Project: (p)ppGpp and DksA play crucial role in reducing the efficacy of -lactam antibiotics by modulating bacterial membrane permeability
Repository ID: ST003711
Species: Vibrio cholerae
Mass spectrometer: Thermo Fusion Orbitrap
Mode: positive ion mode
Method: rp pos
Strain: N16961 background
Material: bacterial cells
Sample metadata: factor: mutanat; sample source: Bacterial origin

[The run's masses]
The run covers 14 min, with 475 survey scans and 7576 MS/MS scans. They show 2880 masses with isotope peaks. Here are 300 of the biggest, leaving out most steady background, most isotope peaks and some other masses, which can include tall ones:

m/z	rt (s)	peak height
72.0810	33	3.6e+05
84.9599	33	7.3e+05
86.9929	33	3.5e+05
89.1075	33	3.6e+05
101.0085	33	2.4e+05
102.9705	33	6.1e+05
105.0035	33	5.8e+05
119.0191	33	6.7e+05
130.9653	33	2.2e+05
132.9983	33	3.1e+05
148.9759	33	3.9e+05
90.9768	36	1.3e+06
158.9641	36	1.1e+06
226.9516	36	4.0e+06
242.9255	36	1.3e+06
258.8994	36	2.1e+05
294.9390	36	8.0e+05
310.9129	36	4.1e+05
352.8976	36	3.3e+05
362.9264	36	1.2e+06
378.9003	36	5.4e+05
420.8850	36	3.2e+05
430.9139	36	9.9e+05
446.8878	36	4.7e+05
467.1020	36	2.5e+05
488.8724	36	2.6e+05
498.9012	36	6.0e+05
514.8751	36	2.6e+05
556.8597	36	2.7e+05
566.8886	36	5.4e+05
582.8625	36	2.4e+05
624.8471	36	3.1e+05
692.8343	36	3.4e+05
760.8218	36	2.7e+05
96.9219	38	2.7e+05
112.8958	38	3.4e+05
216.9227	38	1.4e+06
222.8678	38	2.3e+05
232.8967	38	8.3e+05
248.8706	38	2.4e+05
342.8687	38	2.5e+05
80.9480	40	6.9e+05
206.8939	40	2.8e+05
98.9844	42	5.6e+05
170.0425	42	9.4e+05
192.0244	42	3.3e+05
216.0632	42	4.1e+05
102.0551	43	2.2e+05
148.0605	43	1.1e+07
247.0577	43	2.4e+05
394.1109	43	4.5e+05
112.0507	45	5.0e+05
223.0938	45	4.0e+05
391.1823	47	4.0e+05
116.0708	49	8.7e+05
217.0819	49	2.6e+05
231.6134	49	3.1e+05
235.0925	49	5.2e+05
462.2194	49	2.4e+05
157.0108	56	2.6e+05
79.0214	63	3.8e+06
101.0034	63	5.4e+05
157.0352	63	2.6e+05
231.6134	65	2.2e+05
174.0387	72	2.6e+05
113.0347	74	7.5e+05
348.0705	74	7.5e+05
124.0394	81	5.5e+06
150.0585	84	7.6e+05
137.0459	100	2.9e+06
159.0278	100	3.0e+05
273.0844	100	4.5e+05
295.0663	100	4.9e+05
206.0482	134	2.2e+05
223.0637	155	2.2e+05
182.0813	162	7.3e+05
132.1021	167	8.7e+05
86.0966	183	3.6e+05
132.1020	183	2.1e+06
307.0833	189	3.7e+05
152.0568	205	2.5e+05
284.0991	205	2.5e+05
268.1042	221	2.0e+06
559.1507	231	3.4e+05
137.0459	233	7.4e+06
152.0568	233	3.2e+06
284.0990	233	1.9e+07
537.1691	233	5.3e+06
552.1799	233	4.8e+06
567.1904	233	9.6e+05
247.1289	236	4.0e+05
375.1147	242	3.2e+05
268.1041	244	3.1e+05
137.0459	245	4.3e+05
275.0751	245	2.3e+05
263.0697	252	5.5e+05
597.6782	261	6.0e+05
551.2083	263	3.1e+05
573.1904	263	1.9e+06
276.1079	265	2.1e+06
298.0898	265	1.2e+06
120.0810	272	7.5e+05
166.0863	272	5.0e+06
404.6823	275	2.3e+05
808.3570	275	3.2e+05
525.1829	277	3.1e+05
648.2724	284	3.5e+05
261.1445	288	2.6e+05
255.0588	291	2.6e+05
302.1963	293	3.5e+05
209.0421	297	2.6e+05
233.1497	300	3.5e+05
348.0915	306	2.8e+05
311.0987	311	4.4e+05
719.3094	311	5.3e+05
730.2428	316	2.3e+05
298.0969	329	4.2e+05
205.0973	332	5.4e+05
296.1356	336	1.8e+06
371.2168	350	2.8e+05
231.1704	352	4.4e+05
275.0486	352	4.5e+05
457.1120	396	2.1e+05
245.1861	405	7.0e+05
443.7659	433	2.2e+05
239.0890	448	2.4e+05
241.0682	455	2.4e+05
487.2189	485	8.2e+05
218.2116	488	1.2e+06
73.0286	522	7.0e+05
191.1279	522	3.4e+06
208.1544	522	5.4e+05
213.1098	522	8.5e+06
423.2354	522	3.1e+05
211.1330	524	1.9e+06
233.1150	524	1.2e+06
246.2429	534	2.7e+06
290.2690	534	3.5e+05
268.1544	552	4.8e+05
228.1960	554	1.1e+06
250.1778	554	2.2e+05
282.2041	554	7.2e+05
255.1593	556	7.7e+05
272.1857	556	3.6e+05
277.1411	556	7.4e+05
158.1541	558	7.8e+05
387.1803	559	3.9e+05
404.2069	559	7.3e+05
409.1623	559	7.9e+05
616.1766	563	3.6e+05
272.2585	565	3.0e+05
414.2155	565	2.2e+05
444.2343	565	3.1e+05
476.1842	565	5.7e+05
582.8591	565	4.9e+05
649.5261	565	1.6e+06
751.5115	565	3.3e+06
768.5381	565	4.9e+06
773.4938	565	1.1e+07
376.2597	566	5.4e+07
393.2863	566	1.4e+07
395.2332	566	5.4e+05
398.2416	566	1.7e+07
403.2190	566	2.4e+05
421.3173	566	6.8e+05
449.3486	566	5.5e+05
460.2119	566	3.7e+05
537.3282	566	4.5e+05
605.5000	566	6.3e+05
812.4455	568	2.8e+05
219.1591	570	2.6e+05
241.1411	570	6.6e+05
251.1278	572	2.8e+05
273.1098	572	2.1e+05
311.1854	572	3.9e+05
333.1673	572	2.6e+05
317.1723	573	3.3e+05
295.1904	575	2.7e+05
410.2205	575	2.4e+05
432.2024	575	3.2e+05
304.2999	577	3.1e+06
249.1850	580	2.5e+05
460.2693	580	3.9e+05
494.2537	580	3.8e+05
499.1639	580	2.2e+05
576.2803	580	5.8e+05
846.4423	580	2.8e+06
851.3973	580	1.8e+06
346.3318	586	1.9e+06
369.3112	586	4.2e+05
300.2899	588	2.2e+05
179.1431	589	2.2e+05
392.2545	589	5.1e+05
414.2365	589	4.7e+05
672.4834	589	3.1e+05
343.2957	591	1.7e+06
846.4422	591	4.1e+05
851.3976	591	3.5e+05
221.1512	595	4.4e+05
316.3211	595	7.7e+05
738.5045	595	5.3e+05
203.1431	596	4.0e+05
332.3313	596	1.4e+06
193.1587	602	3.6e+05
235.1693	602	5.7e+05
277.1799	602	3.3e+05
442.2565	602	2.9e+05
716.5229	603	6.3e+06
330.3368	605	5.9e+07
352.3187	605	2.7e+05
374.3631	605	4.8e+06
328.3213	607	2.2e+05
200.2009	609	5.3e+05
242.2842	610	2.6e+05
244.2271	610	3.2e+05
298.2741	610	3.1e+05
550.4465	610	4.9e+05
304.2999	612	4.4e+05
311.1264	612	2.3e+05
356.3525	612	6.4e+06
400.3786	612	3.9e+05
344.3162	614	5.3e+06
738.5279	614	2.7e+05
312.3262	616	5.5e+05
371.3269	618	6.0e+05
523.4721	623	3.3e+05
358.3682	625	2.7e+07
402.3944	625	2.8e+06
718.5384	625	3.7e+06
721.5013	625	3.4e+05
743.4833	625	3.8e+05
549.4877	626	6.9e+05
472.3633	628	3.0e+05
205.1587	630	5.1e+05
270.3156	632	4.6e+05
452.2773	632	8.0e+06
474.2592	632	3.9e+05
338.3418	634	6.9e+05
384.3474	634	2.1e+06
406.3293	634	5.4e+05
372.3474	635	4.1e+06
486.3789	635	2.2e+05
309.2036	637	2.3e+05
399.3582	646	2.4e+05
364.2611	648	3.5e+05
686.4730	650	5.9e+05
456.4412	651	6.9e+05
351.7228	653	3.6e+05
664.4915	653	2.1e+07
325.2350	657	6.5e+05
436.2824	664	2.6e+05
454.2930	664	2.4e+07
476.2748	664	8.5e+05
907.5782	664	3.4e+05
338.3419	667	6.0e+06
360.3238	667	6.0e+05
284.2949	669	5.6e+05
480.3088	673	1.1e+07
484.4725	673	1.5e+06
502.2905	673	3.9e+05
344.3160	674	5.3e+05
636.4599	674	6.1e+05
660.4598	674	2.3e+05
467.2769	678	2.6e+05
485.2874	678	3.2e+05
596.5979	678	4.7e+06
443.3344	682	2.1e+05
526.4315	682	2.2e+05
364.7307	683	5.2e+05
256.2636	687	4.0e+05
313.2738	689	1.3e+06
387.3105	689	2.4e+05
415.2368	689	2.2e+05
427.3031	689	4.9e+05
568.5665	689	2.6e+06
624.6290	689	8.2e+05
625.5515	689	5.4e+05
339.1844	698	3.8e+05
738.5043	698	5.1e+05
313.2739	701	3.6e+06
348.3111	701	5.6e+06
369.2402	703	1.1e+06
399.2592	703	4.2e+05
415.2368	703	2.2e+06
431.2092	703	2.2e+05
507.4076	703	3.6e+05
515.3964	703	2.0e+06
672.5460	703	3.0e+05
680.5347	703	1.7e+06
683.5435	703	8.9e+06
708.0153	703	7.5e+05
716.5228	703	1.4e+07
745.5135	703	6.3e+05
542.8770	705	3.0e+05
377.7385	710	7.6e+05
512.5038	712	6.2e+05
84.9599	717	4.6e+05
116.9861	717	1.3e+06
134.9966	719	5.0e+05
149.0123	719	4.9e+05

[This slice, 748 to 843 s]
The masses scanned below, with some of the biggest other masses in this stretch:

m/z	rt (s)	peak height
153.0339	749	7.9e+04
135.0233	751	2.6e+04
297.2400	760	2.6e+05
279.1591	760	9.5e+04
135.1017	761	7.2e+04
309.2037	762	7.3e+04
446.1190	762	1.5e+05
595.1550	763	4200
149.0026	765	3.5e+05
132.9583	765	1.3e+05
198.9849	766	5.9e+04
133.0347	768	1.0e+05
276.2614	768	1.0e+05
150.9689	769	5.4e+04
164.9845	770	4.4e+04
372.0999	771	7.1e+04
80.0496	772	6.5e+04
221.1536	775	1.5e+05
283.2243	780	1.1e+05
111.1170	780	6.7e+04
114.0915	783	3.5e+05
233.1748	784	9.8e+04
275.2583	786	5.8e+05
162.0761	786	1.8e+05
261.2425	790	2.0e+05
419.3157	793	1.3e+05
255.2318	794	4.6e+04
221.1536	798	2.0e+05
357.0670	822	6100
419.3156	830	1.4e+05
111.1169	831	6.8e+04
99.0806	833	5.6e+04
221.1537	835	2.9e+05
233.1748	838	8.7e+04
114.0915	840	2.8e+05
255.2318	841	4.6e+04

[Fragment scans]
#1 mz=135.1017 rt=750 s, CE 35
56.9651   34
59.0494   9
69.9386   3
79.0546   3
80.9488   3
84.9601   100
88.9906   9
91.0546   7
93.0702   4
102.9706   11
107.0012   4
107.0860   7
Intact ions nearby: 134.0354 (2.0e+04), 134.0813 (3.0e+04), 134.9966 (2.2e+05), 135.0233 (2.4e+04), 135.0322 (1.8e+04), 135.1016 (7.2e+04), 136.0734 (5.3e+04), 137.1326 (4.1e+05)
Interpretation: Best ion formula, uncertain: C6H15O3+. Some main peaks are unassigned, so the spectrum may be mixed. The spectrum may be mixed.

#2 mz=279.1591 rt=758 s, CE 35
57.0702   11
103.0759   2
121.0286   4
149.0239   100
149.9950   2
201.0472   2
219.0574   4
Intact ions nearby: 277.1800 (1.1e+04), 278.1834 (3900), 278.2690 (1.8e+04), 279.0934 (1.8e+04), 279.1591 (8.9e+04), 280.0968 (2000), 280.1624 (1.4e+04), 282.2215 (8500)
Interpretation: Peaks explained: 149.0239 C8H5O3+, 57.0702 C4H9+. Likely Dibutyl phthalate, CCCCOC(=O)c1ccccc1C(=O)OCCCC or a close isomer (C16H22O4, [M+H]+). Class: Benzene and substituted derivatives.

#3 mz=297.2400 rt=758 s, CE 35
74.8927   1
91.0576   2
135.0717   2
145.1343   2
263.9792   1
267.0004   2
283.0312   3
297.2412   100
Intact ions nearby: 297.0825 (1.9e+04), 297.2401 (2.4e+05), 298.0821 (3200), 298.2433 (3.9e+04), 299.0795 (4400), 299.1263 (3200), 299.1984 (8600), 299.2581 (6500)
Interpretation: Reads as siloxane background ion. This scan alone may not settle the call.

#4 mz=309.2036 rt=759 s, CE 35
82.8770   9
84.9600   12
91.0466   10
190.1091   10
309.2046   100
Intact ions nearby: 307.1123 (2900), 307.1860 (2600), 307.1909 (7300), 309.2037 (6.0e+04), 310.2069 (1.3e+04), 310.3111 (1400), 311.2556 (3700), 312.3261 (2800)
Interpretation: Best ion formula, uncertain: C16H30NaO4+. This scan alone may not settle the call.

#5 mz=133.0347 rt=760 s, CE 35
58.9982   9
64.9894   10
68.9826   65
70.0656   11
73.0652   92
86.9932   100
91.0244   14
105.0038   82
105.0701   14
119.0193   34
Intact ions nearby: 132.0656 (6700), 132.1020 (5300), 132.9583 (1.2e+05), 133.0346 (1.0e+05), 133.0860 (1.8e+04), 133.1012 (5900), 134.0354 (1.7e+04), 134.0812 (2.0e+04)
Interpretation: Reads as magnesium adduct ion (MgC3H9O4+). The spectrum may be mixed.

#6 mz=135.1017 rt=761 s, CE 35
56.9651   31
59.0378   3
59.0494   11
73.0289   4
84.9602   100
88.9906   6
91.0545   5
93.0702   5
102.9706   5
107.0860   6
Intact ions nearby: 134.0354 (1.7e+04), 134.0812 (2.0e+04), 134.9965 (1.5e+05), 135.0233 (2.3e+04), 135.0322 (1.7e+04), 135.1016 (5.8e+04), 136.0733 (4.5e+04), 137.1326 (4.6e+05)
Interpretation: Best ion formula, uncertain: C6H15O3+. Some main peaks are unassigned, so the spectrum may be mixed. The spectrum may be mixed.

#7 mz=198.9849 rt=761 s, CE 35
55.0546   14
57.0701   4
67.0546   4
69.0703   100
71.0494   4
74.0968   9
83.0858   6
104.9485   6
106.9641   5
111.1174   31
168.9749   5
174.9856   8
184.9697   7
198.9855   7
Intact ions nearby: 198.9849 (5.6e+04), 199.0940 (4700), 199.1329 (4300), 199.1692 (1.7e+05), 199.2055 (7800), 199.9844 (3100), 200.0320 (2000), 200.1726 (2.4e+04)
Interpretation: Unassigned. The spectrum may be mixed.

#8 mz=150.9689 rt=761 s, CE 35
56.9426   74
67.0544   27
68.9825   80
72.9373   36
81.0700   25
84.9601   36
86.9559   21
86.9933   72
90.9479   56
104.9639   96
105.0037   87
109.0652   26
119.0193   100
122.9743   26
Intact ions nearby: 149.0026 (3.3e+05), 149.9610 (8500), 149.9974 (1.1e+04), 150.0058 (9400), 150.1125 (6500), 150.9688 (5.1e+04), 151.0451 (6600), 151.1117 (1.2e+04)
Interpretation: Reads as iron adduct ion (FeC2H7O4+).

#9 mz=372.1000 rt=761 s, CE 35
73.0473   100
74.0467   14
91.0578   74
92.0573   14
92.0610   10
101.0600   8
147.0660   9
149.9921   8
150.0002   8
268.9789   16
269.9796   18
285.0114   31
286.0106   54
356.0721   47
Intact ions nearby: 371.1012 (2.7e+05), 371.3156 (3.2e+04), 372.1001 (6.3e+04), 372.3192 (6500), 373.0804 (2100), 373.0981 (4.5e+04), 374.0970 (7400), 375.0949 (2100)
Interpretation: Small ions: 147.0660 C6H11O4+, 101.0600 C5H9O2+.

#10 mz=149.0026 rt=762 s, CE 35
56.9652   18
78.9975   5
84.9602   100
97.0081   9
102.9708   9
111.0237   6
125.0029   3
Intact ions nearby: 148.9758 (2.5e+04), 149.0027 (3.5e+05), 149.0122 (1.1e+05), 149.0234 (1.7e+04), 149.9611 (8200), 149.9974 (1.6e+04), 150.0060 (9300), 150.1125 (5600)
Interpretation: Reads as calcium adduct ion (CaC5H5N2O+).

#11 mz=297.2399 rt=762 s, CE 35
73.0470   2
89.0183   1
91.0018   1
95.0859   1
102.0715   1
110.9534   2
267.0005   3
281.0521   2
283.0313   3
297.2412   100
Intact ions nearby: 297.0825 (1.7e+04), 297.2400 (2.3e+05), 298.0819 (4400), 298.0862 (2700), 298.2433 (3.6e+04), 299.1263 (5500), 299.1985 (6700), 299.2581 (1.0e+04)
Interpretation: Reads as siloxane background ion. This scan alone may not settle the call.

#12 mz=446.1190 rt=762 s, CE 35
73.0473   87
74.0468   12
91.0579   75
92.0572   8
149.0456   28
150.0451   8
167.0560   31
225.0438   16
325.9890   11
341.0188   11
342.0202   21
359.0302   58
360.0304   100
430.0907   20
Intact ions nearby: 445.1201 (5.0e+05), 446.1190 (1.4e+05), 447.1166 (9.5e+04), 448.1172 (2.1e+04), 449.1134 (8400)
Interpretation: Reads as siloxane background ion.

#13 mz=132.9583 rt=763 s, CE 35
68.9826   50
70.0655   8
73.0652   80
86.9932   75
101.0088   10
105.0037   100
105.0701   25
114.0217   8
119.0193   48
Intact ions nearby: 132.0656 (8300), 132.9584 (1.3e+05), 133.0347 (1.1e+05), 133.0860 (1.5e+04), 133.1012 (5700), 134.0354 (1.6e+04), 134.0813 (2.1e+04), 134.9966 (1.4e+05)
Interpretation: No confident match or formula. The spectrum may be mixed.

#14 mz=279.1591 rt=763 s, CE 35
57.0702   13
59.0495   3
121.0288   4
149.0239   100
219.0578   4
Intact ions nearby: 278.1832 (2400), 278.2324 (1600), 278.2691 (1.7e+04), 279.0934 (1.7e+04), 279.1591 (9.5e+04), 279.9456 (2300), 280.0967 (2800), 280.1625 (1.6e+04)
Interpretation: Likely Dibutyl phthalate, CCCCOC(=O)c1ccccc1C(=O)OCCCC or a close isomer (C16H22O4, [M+H]+). Class: Benzene and substituted derivatives.

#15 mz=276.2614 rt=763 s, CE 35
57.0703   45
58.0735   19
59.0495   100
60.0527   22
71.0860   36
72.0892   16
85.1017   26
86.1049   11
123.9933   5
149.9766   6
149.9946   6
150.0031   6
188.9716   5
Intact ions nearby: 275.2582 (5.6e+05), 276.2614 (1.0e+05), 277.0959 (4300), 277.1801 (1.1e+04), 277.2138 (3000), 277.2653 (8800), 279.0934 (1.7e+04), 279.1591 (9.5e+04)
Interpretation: Ion C16H35O3+, likely [M+H]+ of C16H34O3; structure open. What was isolated is the M+1 isotope of that ion.

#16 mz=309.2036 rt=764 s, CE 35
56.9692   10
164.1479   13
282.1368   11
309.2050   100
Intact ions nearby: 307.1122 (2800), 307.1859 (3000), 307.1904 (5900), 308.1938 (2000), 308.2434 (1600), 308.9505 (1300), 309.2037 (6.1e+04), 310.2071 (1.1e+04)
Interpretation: Best ion formula, uncertain: C16H30NaO4+. This scan alone may not settle the call.

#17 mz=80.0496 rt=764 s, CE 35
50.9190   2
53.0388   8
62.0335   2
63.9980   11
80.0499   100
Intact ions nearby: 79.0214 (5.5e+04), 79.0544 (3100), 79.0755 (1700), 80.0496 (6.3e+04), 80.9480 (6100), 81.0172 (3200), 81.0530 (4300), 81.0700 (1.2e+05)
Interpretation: Mass differences fit HCN to 53.0388. Best ion formula, uncertain: C5H6N+.

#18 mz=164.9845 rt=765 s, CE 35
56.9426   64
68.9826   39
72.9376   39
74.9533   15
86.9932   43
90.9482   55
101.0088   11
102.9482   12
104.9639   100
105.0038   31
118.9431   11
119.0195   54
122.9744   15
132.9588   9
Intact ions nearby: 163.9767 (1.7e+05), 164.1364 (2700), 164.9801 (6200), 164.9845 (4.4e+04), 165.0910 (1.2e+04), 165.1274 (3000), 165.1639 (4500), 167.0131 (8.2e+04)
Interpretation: Reads as inorganic or metal-containing ion.

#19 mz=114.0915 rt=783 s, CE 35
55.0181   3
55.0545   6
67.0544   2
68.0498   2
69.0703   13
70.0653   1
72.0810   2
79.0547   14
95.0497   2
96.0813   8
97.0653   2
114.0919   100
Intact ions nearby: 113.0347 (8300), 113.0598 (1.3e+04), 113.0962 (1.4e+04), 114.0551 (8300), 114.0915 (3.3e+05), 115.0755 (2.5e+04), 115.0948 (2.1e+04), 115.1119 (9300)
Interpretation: Peaks explained: 96.0813 C6H10N+, 79.0547 C6H7+, 69.0703 C5H9+, 55.0545 C4H7+. Ion formula C6H12NO+; adduct and structure open.

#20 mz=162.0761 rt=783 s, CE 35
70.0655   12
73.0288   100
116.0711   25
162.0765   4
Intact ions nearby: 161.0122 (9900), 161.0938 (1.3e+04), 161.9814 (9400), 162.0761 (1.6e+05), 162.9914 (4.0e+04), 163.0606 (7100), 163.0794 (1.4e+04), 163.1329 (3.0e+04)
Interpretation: Ion formula C6H12NO4+; adduct and structure open.

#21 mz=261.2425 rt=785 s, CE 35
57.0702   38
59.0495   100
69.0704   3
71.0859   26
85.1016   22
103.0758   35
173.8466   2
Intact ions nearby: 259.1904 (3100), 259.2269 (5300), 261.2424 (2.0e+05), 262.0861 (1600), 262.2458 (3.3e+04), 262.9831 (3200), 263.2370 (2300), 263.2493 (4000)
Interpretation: Peaks explained: 59.0495 C3H7O+, 57.0702 C4H9+. Ion C15H33O3+, likely [M+H]+ of C15H32O3; structure open. Class: Organooxygen compounds.
Chance of each structure for C15H32O3 [M+H]+: 45% 1-[2-(2-methoxyethoxy)ethoxy]decane, CCCCCCCCCCOCCOCCOC | 55% not listed

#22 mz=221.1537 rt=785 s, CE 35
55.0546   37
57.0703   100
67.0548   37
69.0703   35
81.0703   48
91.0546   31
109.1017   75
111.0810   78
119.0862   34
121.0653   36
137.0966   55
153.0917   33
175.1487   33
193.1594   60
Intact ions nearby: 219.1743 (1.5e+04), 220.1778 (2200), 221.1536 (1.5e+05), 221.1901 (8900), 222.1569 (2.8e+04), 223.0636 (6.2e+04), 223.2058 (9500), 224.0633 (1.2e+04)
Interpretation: Peaks explained: 193.1594 C13H21O+, 111.0810 C7H11O+, 109.1017 C8H13+, 57.0703 C4H9+. Ion formula C14H21O2+; adduct and structure open.

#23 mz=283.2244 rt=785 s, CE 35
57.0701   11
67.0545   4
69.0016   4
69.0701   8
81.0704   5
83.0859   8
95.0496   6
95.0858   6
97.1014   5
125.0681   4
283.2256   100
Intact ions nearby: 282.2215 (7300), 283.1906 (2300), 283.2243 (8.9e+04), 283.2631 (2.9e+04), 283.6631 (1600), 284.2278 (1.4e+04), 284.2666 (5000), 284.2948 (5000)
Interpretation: Ion C15H32NaO3+, likely [M+Na]+ of C15H32O3; structure open. Class: Organooxygen compounds. Another ion of the same compound would help confirm this.

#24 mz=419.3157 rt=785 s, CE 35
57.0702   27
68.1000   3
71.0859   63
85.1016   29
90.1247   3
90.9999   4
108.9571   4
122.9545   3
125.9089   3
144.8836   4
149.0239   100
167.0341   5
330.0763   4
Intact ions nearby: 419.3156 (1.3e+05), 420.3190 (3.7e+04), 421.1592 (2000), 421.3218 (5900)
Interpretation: Assigned product ions: 167.0341 C8H7O4+, 149.0239 C8H5O3+, 85.1016 C6H13+, 71.0859 C5H11+, 57.0702 C4H9+. Formula C26H42O4 ([M+H]+), rings plus double bonds: 6. No structure assigned.

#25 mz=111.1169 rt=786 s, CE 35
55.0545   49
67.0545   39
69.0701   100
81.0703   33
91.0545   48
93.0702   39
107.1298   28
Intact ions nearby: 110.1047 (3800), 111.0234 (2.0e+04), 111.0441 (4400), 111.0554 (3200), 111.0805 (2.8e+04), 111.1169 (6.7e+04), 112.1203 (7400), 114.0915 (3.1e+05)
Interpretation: Assigned product ions: 81.0703 C6H9+, 69.0701 C5H9+, 67.0545 C5H7+, 55.0545 C4H7+. Ion formula C8H15+; adduct and structure open.

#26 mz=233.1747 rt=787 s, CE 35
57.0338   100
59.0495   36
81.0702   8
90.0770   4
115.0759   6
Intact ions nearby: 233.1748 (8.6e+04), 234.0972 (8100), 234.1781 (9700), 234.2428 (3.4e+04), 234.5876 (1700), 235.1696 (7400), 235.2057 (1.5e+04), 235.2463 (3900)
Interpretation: Ion formula C12H25O4+; adduct and structure open.
Chance of each structure: 5% C=CCOCC(C)OCC(C)OCC(C)O as [M+H]+ | 5% Tetrapropylene glycol, CC(O)COC(C)COC(C)COC(C)CO as [M+H-H2O]+ | 90% not listed

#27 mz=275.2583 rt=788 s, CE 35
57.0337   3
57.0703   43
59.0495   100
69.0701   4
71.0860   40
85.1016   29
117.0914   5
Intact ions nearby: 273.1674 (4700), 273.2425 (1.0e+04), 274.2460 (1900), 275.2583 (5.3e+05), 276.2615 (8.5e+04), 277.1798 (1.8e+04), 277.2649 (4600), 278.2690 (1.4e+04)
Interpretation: Peaks explained: 71.0860 C5H11+, 59.0495 C3H7O+, 57.0703 C4H9+. Ion C16H35O3+, likely [M+H]+ of C16H34O3; structure open.
Chance of each structure for C16H34O3 [M+H]+: 11% 1-(1-decoxypropan-2-yloxy)propan-2-ol, CCCCCCCCCCOCC(C)OCC(C)O | 8% CC(C)CCCC(C)CCOCC(C)OCC(C)O (in silico) | 81% not listed

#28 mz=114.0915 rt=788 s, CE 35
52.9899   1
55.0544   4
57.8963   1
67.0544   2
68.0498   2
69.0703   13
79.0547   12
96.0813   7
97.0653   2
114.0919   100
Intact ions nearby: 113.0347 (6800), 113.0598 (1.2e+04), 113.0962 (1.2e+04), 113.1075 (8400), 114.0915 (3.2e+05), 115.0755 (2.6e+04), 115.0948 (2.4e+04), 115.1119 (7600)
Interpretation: Fragment formulas: 96.0813 C6H10N+, 79.0547 C6H7+, 69.0703 C5H9+, 55.0544 C4H7+. Ion formula C6H12NO+; adduct and structure open.

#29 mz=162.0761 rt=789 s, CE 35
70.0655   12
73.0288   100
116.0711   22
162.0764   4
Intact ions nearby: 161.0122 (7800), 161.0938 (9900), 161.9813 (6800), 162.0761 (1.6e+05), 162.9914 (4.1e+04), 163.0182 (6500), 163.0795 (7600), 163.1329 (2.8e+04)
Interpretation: Ion formula C6H12NO4+; adduct and structure open.

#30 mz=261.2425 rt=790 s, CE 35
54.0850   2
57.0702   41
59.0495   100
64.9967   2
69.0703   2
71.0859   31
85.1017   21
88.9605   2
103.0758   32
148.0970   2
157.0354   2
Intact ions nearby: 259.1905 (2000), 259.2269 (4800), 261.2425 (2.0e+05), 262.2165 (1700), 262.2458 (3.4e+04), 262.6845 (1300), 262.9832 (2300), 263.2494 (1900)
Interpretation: Fragments: 103.0758 C5H11O2+, 71.0859 C5H11+, 59.0495 C3H7O+, 57.0702 C4H9+. Ion C15H33O3+, likely [M+H]+ of C15H32O3; structure open. Class: Organooxygen compounds.
Chance of each structure for C15H32O3 [M+H]+: 45% 1-[2-(2-methoxyethoxy)ethoxy]decane, CCCCCCCCCCOCCOCCOC | 55% not listed

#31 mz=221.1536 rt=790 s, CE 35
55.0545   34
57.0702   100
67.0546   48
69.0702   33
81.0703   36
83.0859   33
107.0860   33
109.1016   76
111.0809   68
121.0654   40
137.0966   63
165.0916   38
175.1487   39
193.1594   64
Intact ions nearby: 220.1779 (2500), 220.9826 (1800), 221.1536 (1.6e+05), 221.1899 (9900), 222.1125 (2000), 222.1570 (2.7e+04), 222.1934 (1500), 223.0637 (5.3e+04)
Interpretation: Fragments: 193.1594 C13H21O+, 111.0809 C7H11O+, 109.1016 C8H13+, 57.0702 C4H9+. Ion formula C14H21O2+; adduct and structure open.

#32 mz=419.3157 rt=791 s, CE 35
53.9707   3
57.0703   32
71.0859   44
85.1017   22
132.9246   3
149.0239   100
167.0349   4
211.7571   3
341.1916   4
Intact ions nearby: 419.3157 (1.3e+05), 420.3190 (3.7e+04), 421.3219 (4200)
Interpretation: Fragment formulas: 167.0349 C8H7O4+, 149.0239 C8H5O3+, 85.1017 C6H13+, 71.0859 C5H11+, 57.0703 C4H9+. Ion C26H43O4+; neutral C26H42O4, RDBE 6; structure open.

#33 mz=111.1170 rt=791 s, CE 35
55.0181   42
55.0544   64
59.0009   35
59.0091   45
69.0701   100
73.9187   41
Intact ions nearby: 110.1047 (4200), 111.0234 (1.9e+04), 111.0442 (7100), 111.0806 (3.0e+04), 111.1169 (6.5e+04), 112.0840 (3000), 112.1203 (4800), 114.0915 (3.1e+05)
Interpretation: Peaks explained: 69.0701 C5H9+, 55.0544 C4H7+. Ion formula C8H15+; adduct and structure open.
Chance of each structure: 28% 1-Octen-3-ol, C=CC(O)CCCCC as [M+H-H2O]+ | 5% octan-3-one, CCCCCC(=O)CC as [M+H-H2O]+ | 3% 1,1-dimethyl-2-propylidenecyclopropane, CCC=C1CC1(C)C as [M+H]+ | 64% not listed

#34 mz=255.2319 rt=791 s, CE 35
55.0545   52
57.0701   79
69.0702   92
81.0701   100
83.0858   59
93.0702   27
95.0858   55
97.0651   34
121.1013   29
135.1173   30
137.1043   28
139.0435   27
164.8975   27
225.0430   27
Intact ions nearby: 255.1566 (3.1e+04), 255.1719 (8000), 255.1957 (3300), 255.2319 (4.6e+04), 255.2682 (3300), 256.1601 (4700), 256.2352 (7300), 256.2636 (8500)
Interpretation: Assigned product ions: 81.0701 C6H9+, 69.0702 C5H9+, 57.0701 C4H9+. Ion formula C16H31O2+; adduct and structure open.

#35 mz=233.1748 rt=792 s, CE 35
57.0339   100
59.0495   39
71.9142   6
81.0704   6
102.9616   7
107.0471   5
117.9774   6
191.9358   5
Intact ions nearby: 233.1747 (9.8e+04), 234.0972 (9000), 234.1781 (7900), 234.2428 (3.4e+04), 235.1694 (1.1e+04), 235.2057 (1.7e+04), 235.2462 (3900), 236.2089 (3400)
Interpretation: Assigned product ions: 81.0704 C6H9+, 59.0495 C3H7O+, 57.0339 C3H5O+. Ion formula C12H25O4+; adduct and structure open.
Chance of each structure: 5% C=CCOCC(C)OCC(C)OCC(C)O as [M+H]+ | 5% Tetrapropylene glycol, CC(O)COC(C)COC(C)COC(C)CO as [M+H-H2O]+ | 90% not listed

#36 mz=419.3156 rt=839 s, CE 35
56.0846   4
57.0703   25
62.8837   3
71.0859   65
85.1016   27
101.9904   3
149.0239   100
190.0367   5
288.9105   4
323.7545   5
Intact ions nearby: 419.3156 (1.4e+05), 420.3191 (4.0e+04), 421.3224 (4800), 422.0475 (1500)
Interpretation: Assigned ions: 149.0239 C8H5O3+, 85.1016 C6H13+, 71.0859 C5H11+. Formula C26H42O4 ([M+H]+), rings plus double bonds: 6. No structure assigned.

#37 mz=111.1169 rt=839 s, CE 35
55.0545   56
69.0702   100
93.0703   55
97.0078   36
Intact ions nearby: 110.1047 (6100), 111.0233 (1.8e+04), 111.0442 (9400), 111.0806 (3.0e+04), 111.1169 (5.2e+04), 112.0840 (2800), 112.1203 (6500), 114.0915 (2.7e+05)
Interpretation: Assigned product ions: 69.0702 C5H9+, 55.0545 C4H7+. Ion formula C8H15+; adduct and structure open.

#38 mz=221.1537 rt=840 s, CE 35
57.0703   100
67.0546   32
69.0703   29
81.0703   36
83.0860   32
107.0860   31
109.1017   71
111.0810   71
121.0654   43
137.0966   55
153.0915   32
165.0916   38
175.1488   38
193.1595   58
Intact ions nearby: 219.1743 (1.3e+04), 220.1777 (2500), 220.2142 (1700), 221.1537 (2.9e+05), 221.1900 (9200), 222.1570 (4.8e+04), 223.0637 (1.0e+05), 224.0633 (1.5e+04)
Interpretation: Assigned product ions: 109.1017 C8H13+, 57.0703 C4H9+. Ion formula C14H21O2+; adduct and structure open.

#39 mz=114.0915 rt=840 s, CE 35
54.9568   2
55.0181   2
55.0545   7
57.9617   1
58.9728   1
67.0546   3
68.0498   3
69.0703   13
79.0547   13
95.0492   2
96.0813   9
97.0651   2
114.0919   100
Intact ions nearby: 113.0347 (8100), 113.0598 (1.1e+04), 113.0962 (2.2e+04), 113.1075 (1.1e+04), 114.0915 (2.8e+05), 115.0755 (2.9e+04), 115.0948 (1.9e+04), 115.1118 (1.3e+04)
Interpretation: Fragments: 79.0547 C6H7+, 69.0703 C5H9+. Ion formula C6H12NO+; adduct and structure open.

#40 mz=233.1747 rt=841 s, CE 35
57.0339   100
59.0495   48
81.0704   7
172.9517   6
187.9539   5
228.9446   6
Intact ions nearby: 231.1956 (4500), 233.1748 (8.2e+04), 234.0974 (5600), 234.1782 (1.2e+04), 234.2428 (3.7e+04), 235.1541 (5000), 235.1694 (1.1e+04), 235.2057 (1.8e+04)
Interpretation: Fragments: 81.0704 C6H9+, 59.0495 C3H7O+, 57.0339 C3H5O+. Ion formula C12H25O4+; adduct and structure open.
Chance of each structure: 5% C=CCOCC(C)OCC(C)OCC(C)O as [M+H]+ | 5% Tetrapropylene glycol, CC(O)COC(C)COC(C)COC(C)CO as [M+H-H2O]+ | 90% not listed

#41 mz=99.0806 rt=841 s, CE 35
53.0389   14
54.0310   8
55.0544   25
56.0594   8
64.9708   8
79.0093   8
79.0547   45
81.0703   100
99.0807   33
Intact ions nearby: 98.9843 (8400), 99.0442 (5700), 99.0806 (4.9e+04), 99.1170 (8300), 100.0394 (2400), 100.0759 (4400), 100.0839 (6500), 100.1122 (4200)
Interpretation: Peaks explained: 81.0703 C6H9+, 55.0544 C4H7+, 53.0389 C4H5+. Ion C6H11O+, likely [M+H]+ of C6H10O; structure open.
Chance of each structure for C6H10O [M+H]+: 12% Cyclohexanone, O=C1CCCCC1 | 8% 3-methylcyclopentanone, CC1CCC(=O)C1 | 7% 4-hexen-3-one, CC=CC(=O)CC | 73% not listed

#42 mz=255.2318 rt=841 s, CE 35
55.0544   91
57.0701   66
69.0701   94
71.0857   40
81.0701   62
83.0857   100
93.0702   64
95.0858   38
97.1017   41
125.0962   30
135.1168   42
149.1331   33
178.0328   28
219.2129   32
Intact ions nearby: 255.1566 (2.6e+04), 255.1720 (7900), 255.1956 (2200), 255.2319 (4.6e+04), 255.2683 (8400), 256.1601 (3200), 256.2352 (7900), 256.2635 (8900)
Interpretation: Ion formula C16H31O2+; adduct and structure open.

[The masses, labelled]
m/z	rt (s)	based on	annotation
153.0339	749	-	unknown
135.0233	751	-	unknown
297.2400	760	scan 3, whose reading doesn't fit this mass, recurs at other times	unknown (perhaps background, or a peak's tail)
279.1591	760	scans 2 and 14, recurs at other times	likely Dibutyl phthalate or an isomer, C16H22O4 [M+H]+, usually a lab contaminant (perhaps background, or a peak's tail)
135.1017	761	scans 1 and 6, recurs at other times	tentatively C6H15O3+ (the spectrum may be mixed) (perhaps background, or a peak's tail)
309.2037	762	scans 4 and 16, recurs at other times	tentatively C16H30NaO4+ (perhaps background, or a peak's tail)
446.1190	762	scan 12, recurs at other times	probably a siloxane background ion (perhaps background, or a peak's tail)
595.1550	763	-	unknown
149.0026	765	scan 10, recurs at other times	probably a calcium adduct ion (perhaps background, or a peak's tail)
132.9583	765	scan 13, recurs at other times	unknown (perhaps background, or a peak's tail)
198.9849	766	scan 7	unknown
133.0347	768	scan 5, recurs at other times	probably a magnesium adduct ion (perhaps background, or a peak's tail)
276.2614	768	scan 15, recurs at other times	perhaps an isotope peak of C16H35O3+ (perhaps background, or a peak's tail)
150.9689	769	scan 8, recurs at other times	probably an iron adduct ion (perhaps background, or a peak's tail)
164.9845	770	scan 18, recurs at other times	probably an inorganic or metal-containing ion (perhaps background, or a peak's tail)
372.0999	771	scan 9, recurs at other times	unknown (perhaps background, or a peak's tail)
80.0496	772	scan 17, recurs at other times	tentatively C5H6N+ (perhaps background, or a peak's tail)
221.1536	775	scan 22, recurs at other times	C14H21O2+ (perhaps background, or a peak's tail)
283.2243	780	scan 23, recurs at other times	probably C15H32O3 [M+Na]+ (perhaps background, or a peak's tail)
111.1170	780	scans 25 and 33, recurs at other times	C8H15+ (perhaps background, or a peak's tail)
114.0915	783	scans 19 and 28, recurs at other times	C6H12NO+ (perhaps background, or a peak's tail)
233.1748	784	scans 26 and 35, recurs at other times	C12H25O4+ (perhaps background, or a peak's tail)
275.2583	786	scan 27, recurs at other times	probably C16H34O3 [M+H]+ (perhaps background, or a peak's tail)
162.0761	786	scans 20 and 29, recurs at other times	C6H12NO4+ (perhaps background, or a peak's tail)
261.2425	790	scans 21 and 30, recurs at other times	probably C15H32O3 [M+H]+ (perhaps background, or a peak's tail)
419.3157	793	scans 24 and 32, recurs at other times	probably C26H42O4 [M+H]+ (perhaps background, or a peak's tail)
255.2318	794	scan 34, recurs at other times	C16H31O2+ (perhaps background, or a peak's tail)
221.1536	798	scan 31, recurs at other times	C14H21O2+ (perhaps background, or a peak's tail)
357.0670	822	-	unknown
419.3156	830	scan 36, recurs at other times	probably C26H42O4 [M+H]+ (perhaps background, or a peak's tail)
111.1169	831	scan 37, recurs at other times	C8H15+ (perhaps background, or a peak's tail)
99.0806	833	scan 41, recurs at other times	probably C6H10O [M+H]+ (perhaps background, or a peak's tail)
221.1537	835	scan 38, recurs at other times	C14H21O2+ (perhaps background, or a peak's tail)
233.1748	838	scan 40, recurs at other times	C12H25O4+ (perhaps background, or a peak's tail)
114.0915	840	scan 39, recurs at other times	C6H12NO+ (perhaps background, or a peak's tail)
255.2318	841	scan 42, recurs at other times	C16H31O2+ (perhaps background, or a peak's tail)